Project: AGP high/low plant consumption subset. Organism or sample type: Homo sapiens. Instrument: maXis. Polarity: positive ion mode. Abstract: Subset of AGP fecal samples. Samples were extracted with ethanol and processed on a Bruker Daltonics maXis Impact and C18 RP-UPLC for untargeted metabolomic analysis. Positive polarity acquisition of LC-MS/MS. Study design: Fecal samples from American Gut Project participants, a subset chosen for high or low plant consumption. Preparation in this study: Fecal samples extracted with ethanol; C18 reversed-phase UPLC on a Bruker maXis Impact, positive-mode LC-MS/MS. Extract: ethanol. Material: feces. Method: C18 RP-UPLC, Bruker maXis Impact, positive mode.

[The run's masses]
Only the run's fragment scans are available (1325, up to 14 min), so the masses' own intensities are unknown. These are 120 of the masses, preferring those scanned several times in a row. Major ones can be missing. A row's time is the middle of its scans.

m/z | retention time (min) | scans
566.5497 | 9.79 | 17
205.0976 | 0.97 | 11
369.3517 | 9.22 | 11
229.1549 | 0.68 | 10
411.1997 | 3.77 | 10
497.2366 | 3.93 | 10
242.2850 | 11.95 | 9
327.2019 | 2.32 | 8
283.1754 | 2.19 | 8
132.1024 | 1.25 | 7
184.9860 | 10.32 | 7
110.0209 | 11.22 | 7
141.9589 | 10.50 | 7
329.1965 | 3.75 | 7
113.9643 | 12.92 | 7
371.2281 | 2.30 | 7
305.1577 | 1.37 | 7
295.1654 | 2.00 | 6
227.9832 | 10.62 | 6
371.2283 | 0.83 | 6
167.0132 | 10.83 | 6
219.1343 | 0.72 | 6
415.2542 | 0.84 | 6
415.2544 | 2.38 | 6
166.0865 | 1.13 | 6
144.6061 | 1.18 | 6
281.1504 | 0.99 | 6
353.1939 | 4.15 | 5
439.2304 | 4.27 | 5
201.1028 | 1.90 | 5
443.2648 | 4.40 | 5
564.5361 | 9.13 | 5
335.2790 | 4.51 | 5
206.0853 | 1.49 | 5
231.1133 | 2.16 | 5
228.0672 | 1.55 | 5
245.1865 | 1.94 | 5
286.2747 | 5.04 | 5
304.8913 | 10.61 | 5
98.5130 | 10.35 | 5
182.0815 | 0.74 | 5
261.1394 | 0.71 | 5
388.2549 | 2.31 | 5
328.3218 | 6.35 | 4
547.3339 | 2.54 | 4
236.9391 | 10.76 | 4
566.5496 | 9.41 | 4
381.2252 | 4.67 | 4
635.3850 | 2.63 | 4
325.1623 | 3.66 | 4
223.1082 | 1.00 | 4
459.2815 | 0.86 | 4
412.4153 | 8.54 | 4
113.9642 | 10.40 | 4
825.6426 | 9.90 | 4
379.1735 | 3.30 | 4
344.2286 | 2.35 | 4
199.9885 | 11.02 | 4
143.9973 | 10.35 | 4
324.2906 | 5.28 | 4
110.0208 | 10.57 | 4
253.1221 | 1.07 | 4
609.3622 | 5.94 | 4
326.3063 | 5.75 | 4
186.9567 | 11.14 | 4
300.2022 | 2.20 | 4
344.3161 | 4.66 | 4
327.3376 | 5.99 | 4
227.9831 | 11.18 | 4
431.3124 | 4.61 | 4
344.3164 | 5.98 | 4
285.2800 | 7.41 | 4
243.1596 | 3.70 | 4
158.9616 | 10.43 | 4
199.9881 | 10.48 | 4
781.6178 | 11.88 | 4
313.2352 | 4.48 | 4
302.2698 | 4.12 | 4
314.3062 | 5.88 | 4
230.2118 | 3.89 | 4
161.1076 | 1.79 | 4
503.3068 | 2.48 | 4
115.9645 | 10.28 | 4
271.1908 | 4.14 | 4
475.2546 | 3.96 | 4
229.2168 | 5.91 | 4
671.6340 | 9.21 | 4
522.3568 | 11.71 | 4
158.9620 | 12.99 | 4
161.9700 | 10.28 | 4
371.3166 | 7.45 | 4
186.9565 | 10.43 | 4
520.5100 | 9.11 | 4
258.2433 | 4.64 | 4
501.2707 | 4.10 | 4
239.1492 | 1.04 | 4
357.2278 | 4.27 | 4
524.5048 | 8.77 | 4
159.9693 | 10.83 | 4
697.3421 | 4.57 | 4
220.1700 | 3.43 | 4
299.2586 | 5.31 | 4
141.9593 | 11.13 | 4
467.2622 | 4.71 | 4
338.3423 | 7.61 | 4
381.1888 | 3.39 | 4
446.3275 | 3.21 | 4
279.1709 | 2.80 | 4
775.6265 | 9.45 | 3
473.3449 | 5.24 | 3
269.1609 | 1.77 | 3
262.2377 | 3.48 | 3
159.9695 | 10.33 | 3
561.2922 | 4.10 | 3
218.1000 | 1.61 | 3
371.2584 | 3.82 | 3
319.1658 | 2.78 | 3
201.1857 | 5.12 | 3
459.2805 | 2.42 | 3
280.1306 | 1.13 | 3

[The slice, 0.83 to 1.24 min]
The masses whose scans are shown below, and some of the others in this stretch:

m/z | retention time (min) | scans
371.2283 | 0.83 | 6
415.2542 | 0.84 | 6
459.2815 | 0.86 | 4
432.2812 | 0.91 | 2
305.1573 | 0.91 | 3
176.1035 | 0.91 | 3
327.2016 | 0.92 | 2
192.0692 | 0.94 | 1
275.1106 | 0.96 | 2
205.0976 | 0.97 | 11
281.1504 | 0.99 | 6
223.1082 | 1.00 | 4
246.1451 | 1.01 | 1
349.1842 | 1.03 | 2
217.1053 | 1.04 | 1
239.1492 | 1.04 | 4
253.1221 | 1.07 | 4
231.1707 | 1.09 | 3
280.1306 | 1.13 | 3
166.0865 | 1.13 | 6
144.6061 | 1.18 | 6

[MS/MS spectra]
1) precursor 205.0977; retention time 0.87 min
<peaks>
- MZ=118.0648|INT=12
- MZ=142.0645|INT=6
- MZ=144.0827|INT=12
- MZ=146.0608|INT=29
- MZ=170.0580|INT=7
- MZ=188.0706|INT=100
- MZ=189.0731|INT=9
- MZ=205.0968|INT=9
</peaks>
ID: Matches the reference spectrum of Tryptophan. Formula C11H12N2O2, ion [M+H]+, structure C(N)(Cc1c[nH]c2ccccc12)C(=O)O. Ambiguous: O=C(O)CNCc1c[nH]c2ccccc12 fits too.
Peak formulas, by exact mass: 118.0648 C8H8N+ (C3H5NO2 lost); 142.0645 C10H8N+ (CH5NO2 lost); 146.0608 C9H8NO+ (C2H5NO lost); 188.0706 C11H10NO2+ (NH3 lost); 205.0968 C11H13N2O2+ (precursor)

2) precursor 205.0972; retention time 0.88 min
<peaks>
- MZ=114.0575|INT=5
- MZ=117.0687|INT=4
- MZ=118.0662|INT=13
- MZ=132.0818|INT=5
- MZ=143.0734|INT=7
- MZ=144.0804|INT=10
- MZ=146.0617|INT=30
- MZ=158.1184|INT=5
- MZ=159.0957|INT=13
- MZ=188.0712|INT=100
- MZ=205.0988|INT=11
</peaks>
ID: Putatively Tryptophan (C11H12N2O2, [M+H]+): OC(=O)C(N)Cc1c[nH]c2ccccc12 Alternative with the same formula: O=C(O)CNCc1c[nH]c2ccccc12.
Peak formulas, by exact mass: 118.0662 C8H8N+ (C3H5NO2 lost); 132.0818 C9H10N+ (C2H3NO2 lost); 144.0804 C10H10N+ (CH3NO2 lost); 188.0712 C11H10NO2+ (NH3 lost); 205.0988 C11H13N2O2+ (precursor)

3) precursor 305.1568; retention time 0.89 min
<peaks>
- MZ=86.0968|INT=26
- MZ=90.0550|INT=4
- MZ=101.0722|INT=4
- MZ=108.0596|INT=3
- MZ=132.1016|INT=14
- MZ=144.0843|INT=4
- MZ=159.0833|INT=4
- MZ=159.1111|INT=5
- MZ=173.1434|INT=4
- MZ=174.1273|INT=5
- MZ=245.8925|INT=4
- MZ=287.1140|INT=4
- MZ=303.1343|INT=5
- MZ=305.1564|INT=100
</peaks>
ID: Fragments with one fitting formula: 90.0550 C3H8NO2+, 86.0968 C5H12N+.

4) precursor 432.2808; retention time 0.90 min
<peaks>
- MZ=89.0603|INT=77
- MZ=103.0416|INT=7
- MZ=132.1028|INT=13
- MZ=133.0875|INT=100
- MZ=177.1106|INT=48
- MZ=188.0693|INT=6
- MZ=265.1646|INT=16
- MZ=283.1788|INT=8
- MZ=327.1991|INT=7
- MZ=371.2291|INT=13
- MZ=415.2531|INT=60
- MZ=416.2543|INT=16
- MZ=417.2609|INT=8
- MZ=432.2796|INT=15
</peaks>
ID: Tentative composition C18H42NO10+. A better scan would help confirm this.

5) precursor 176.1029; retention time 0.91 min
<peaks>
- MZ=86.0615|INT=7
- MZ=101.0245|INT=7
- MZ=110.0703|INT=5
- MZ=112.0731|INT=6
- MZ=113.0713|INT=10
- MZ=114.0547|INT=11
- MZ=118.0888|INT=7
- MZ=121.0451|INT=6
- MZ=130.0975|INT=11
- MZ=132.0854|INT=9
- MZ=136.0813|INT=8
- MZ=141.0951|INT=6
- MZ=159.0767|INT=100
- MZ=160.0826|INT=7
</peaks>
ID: C6H14N3O3+; most likely C6H13N3O3 as [M+H]+. No structure assigned. A better scan would help confirm this.
Possible structures for C6H13N3O3 [M+H]+ (probability): Citrulline, NC(=O)NCCCC(N)C(=O)O 0.27; 2,5-diamino-2-carbamoylpentanoic acid, NCCCC(N)(C(N)=O)C(=O)O 0.05; none of these 0.68
Peak formulas, by exact mass: 101.0245 C4H5O3+ (C2H9N3 lost); 113.0713 C5H9N2O+ (CH5NO2 lost); 114.0547 C5H8NO2+ (CH6N2O lost); 130.0975 C5H12N3O+ (CH2O2 lost); 159.0767 C6H11N2O3+ (NH3 lost)

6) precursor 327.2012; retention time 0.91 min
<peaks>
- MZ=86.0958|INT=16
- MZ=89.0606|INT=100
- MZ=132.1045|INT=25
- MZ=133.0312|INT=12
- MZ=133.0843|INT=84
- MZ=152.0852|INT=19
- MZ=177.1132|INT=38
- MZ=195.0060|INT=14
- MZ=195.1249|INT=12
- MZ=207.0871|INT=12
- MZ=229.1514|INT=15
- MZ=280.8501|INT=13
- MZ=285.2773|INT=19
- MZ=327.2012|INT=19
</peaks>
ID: Fragments with one fitting formula: 89.0606 C4H9O2+.

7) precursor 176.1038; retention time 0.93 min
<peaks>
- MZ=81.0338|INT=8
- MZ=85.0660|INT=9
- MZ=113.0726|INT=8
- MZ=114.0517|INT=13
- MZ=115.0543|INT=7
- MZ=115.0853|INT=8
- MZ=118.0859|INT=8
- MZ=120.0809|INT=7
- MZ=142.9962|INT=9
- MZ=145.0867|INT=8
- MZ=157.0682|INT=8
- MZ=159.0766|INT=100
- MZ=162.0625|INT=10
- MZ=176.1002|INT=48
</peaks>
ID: C6H14N3O3+; most likely C6H13N3O3 as [M+H]+. No structure assigned.
Possible structures for C6H13N3O3 [M+H]+ (probability): Citrulline, NC(=O)NCCCC(N)C(=O)O 0.33; 2,5-diamino-2-carbamoylpentanoic acid, NCCCC(N)(C(N)=O)C(=O)O 0.07; none of these 0.60
Peak formulas, by exact mass: 81.0338 C5H5O+; 118.0859 C5H12NO2+ (CH2N2O lost); 159.0766 C6H11N2O3+ (NH3 lost)

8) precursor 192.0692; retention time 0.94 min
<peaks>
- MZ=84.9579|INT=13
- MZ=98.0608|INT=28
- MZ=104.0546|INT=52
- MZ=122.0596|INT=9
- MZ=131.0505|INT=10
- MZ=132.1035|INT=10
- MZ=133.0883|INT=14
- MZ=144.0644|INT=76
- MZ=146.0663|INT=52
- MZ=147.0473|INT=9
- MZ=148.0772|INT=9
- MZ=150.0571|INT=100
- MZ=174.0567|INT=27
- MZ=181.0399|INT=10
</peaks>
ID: Tentative composition C7H14NO3S+. The call may need more than this one scan.

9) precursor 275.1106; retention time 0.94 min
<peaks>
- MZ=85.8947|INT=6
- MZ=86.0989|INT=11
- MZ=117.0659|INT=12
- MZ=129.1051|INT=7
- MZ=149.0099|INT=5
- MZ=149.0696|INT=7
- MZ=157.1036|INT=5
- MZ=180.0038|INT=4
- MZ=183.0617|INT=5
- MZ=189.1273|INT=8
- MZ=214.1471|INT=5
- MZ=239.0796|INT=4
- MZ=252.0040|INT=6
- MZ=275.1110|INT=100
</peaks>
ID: Fragments with one fitting formula: 117.0659 C4H9N2O2+.

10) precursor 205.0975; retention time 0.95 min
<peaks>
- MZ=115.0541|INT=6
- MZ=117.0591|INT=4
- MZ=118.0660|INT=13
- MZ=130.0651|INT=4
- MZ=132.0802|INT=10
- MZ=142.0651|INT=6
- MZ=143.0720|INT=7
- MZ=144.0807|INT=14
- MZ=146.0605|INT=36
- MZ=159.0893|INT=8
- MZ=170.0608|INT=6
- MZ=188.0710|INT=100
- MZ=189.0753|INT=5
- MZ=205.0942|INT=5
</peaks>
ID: [M+H]+, C11H12N2O2, NC(Cc1c[nH]c2ccccc12)C(=O)O, Tryptophan [level 2] Could also be O=C(O)CNCc1c[nH]c2ccccc12.
Peak formulas, by exact mass: 115.0541 C9H7+ (C2H6N2O2 lost); 118.0660 C8H8N+ (C3H5NO2 lost); 130.0651 C9H8N+ (C2H5NO2 lost); 132.0802 C9H10N+ (C2H3NO2 lost); 142.0651 C10H8N+ (CH5NO2 lost); 144.0807 C10H10N+ (CH3NO2 lost); 146.0605 C9H8NO+ (C2H5NO lost); 170.0608 C11H8NO+ (H2O + NH3 lost); 188.0710 C11H10NO2+ (NH3 lost)

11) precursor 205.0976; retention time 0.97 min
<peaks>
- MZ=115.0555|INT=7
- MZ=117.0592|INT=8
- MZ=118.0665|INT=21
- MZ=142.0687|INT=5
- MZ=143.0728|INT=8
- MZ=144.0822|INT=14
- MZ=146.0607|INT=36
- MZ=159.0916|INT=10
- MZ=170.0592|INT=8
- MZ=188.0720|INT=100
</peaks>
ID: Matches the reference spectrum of Tryptophan. Formula C11H12N2O2, ion [M+H]+, structure NC(Cc1c[nH]c2ccccc12)C(=O)O.
Peak formulas, by exact mass: 146.0607 C9H8NO+ (C2H5NO lost); 159.0916 C10H11N2+ tryptophan immonium; 188.0720 C11H10NO2+ (NH3 lost)

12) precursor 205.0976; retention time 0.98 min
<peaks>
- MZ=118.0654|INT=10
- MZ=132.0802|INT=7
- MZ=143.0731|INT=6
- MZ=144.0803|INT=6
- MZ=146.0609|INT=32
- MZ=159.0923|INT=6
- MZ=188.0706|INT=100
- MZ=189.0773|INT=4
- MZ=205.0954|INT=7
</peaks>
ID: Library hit: Tryptophan; C11H12N2O2; [M+H]+; NC(Cc1c[nH]c2ccccc12)C(=O)O. The isomer O=C(O)CNCc1c[nH]c2ccccc12 fits about as well.
Peak formulas, by exact mass: 118.0654 C8H8N+ (C3H5NO2 lost); 132.0802 C9H10N+ (C2H3NO2 lost); 144.0803 C10H10N+ (CH3NO2 lost); 146.0609 C9H8NO+ (C2H5NO lost); 159.0923 C10H11N2+ (CH2O2 lost); 188.0706 C11H10NO2+ (NH3 lost); 205.0954 C11H13N2O2+ (precursor)

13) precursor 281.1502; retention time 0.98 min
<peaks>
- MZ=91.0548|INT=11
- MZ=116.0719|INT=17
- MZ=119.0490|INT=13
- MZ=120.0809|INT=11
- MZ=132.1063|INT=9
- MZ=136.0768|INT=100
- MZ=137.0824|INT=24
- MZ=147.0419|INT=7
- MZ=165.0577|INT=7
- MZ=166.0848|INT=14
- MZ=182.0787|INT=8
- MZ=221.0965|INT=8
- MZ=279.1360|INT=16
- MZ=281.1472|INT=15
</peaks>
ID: C14H21N2O4+; most likely C14H20N2O4 as [M+H]+. No structure assigned.
Possible structures for C14H20N2O4 [M+H]+ (probability): CC(N)C(C)C(=O)NC(Cc1ccc(O)cc1)C(=O)O 0.04; CCCC(NC(=O)C(N)Cc1ccc(O)cc1)C(=O)O (in silico) 0.04; Tyrosyl-Valine, CC(C)C(NC(=O)C(N)Cc1ccc(O)cc1)C(=O)O 0.04; none of these 0.88
Peak formulas, by exact mass: 91.0548 C7H7+; 119.0490 C8H7O+; 120.0809 C8H10N+; 136.0768 C8H10NO+; 281.1472 C14H21N2O4+ (precursor)

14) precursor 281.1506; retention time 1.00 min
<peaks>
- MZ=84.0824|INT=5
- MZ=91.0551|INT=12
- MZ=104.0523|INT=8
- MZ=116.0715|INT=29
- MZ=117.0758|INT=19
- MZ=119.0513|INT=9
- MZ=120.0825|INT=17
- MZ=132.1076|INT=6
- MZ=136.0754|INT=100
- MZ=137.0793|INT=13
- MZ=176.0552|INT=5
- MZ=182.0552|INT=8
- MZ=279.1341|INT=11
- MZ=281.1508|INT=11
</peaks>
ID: C14H21N2O4+; most likely C14H20N2O4 as [M+H]+. No structure assigned.
Possible structures for C14H20N2O4 [M+H]+ (probability): Tyrosyl-Valine, CC(C)C(NC(=O)C(N)Cc1ccc(O)cc1)C(=O)O 0.09; CCCC(NC(=O)C(N)Cc1ccc(O)cc1)C(=O)O (in silico) 0.05; none of these 0.86
Peak formulas, by exact mass: 91.0551 C7H7+; 116.0715 C5H10NO2+; 136.0754 C8H10NO+; 281.1508 C14H21N2O4+ (precursor)

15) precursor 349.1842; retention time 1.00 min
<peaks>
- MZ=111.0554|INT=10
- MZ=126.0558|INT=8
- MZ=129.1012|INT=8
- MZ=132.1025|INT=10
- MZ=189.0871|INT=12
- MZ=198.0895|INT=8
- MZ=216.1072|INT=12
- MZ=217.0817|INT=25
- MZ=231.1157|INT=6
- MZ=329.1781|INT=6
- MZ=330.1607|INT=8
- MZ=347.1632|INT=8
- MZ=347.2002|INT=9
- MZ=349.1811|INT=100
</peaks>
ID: Losses from the precursor: HF to 329.1781. Fragments with one fitting formula: 132.1025 C6H14NO2+, 126.0558 C6H8NO2+, 111.0554 C5H7N2O+.

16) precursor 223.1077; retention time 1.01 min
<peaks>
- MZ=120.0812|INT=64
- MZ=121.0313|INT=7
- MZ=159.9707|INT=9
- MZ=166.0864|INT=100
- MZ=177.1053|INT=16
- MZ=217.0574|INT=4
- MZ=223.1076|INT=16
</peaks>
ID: [M+H]+ of C11H14N2O3; a weak lead is Glycyl-phenylalanine, NCC(=O)NC(Cc1ccccc1)C(=O)O or something close to it. A better scan would help confirm this.
Peak formulas, by exact mass: 120.0812 C8H10N+; 166.0864 C9H12NO2+ (C2H3NO lost); 223.1076 C11H15N2O3+ (precursor)

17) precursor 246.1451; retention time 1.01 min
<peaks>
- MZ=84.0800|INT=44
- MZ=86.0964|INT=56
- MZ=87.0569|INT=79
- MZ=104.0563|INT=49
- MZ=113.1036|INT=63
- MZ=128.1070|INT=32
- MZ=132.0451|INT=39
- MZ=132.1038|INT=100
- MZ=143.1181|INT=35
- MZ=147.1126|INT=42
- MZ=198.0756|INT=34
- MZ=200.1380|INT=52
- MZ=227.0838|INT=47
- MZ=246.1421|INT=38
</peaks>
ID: Tentative composition C10H20N3O4+.

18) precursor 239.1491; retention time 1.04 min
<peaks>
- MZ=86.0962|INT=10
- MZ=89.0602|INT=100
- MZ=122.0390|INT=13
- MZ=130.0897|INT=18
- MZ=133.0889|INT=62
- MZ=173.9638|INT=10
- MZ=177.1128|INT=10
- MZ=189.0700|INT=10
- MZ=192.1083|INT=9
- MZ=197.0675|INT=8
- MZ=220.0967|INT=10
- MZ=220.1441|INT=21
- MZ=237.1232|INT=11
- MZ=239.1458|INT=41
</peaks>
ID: [M+H]+ of C10H22O6; a weak lead is pentaethylene glycol, OCCOCCOCCOCCOCCO or something close to it.

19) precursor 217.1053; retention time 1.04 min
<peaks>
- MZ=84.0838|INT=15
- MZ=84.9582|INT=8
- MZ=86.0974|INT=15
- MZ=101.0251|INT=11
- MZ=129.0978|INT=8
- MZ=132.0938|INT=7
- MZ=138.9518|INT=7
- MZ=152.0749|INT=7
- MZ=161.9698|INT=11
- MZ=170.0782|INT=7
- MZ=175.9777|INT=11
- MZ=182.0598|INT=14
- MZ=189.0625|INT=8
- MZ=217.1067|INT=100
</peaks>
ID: Tentative composition C9H14N4NaO+. A better scan would help confirm this.

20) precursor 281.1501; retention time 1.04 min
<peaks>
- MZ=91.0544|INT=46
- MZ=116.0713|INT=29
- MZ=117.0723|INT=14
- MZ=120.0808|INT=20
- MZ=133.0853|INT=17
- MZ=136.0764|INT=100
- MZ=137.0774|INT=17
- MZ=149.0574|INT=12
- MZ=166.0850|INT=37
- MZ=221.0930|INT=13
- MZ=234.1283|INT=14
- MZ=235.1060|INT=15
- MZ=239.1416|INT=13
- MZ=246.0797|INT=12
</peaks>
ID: Tentative composition C14H21N2O4+.
Peak formulas, by exact mass: 91.0544 C7H7+; 116.0713 C5H10NO2+; 120.0808 C8H10N+; 136.0764 C8H10NO+; 221.0930 C11H13N2O3+ (C3H8O lost)

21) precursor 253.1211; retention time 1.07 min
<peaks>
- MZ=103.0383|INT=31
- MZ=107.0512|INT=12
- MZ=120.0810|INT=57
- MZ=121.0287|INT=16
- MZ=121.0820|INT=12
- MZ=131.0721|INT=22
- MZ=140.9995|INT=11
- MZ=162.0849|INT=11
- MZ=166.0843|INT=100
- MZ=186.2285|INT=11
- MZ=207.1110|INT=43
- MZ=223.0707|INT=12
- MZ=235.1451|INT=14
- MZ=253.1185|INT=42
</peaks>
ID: Fragments with one fitting formula: 120.0810 C8H10N+.

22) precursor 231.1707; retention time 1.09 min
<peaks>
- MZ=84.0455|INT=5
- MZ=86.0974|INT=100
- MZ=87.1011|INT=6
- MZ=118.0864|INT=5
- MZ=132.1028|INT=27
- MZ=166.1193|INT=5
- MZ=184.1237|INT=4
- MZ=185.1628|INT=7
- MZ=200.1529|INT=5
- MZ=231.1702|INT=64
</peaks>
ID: C11H23N2O3+; most likely C11H22N2O3 as [M+H]+. No structure assigned. Likely class: Carboxylic acids and derivatives. A better scan would help confirm this.
Possible structures for C11H22N2O3 [M+H]+ (probability): Leucylvaline, CC(C)CC(N)C(=O)NC(C(=O)O)C(C)C 0.11; none of these 0.89
Peak formulas, by exact mass: 84.0455 C4H6NO+; 86.0974 C5H12N+; 118.0864 C5H12NO2+; 132.1028 C6H14NO2+ (C5H9NO lost); 231.1702 C11H23N2O3+ (precursor)

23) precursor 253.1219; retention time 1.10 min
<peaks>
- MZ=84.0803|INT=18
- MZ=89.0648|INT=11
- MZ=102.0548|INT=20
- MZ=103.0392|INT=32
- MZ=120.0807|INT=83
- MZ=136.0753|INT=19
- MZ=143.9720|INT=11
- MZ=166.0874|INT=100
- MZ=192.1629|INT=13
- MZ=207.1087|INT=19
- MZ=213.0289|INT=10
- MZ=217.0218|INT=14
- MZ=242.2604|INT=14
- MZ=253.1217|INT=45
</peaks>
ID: Fragments with one fitting formula: 120.0807 C8H10N+, 103.0392 C4H7O3+, 102.0548 C4H8NO2+, 84.0803 C5H10N+.

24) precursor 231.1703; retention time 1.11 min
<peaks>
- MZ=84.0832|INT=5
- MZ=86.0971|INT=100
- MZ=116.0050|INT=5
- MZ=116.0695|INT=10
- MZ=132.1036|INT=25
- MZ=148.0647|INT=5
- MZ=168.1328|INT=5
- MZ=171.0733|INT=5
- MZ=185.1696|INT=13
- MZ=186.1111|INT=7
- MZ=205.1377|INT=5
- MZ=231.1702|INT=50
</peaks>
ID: C11H23N2O3+; most likely C11H22N2O3 as [M+H]+. No structure assigned. Likely class: Carboxylic acids and derivatives. A better scan would help confirm this.
Possible structures for C11H22N2O3 [M+H]+ (probability): Leucylvaline, CC(C)CC(N)C(=O)NC(C(=O)O)C(C)C 0.11; none of these 0.89
Peak formulas, by exact mass: 86.0971 C5H12N+; 231.1702 C11H23N2O3+ (precursor)

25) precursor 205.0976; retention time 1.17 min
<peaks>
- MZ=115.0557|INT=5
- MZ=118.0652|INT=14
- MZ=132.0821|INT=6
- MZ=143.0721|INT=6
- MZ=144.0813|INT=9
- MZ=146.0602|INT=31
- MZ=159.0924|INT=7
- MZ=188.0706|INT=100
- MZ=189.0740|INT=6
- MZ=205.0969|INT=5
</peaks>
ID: [M+H]+, C11H12N2O2, NC(Cc1c[nH]c2ccccc12)C(=O)O, Tryptophan [level 2] Could also be O=C(O)CNCc1c[nH]c2ccccc12.
Peak formulas, by exact mass: 118.0652 C8H8N+ (C3H5NO2 lost); 144.0813 C10H10N+ (CH3NO2 lost); 146.0602 C9H8NO+ (C2H5NO lost); 159.0924 C10H11N2+ (CH2O2 lost); 188.0706 C11H10NO2+ (NH3 lost); 205.0969 C11H13N2O2+ (precursor)

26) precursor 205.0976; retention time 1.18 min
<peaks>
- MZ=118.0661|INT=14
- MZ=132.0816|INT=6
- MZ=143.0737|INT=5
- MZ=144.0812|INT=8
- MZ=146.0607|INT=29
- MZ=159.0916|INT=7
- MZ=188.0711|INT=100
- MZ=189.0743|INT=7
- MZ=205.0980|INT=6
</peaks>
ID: Putatively Tryptophan (C11H12N2O2, [M+H]+): NC(Cc1c[nH]c2ccccc12)C(=O)O The spectrum does not separate it from O=C(O)CNCc1c[nH]c2ccccc12.
Peak formulas, by exact mass: 118.0661 C8H8N+ (C3H5NO2 lost); 132.0816 C9H10N+ (C2H3NO2 lost); 144.0812 C10H10N+ (CH3NO2 lost); 146.0607 C9H8NO+ (C2H5NO lost); 159.0916 C10H11N2+ (CH2O2 lost); 188.0711 C11H10NO2+ (NH3 lost); 205.0980 C11H13N2O2+ (precursor)

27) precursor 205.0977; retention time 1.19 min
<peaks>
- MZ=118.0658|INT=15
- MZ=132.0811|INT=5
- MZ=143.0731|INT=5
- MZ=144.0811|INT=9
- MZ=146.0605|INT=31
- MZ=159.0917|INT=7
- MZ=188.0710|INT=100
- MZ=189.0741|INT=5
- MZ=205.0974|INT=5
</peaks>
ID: [M+H]+, C11H12N2O2, NC(Cc1c[nH]c2ccccc12)C(=O)O, Tryptophan [level 2] The isomer O=C(O)CNCc1c[nH]c2ccccc12 fits about as well.
Peak formulas, by exact mass: 118.0658 C8H8N+ (C3H5NO2 lost); 132.0811 C9H10N+ (C2H3NO2 lost); 144.0811 C10H10N+ (CH3NO2 lost); 146.0605 C9H8NO+ (C2H5NO lost); 159.0917 C10H11N2+ (CH2O2 lost); 188.0710 C11H10NO2+ (NH3 lost); 205.0974 C11H13N2O2+ (precursor)

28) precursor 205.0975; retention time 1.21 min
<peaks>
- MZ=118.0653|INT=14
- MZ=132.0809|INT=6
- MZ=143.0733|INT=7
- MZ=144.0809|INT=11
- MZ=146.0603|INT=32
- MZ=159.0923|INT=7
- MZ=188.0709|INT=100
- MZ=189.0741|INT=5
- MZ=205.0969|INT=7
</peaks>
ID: C11H12N2O2, seen as [M+H]+. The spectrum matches Tryptophan, NC(Cc1c[nH]c2ccccc12)C(=O)O (MSI level 2). Could also be O=C(O)CNCc1c[nH]c2ccccc12.
Peak formulas, by exact mass: 118.0653 C8H8N+ (C3H5NO2 lost); 132.0809 C9H10N+ (C2H3NO2 lost); 144.0809 C10H10N+ (CH3NO2 lost); 146.0603 C9H8NO+ (C2H5NO lost); 159.0923 C10H11N2+ (CH2O2 lost); 188.0709 C11H10NO2+ (NH3 lost); 205.0969 C11H13N2O2+ (precursor)

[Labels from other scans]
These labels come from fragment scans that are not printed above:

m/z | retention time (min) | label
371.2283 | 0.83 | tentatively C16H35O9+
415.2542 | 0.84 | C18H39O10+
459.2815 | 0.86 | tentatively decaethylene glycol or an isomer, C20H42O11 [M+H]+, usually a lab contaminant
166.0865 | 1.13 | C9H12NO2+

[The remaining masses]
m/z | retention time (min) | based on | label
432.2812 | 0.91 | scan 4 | tentatively C18H42NO10+
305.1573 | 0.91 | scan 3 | unknown
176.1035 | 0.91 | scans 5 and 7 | probably C6H13N3O3 [M+H]+
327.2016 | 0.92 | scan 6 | unknown
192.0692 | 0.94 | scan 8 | tentatively C7H14NO3S+
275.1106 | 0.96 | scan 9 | unknown
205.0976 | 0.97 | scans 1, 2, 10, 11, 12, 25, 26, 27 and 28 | putatively Tryptophan or an isomer, C11H12N2O2 [M+H]+
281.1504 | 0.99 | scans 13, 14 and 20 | probably C14H20N2O4 [M+H]+
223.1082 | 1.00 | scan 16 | tentatively Glycyl-phenylalanine or an isomer, C11H14N2O3 [M+H]+
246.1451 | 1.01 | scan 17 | tentatively C10H20N3O4+
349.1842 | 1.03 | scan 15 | unknown
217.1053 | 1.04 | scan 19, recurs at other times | tentatively C9H14N4NaO+ (perhaps background, or a peak's tail)
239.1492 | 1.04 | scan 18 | tentatively pentaethylene glycol or an isomer, C10H22O6 [M+H]+, usually a lab contaminant
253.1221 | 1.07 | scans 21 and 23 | unknown
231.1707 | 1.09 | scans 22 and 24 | probably C11H22N2O3 [M+H]+
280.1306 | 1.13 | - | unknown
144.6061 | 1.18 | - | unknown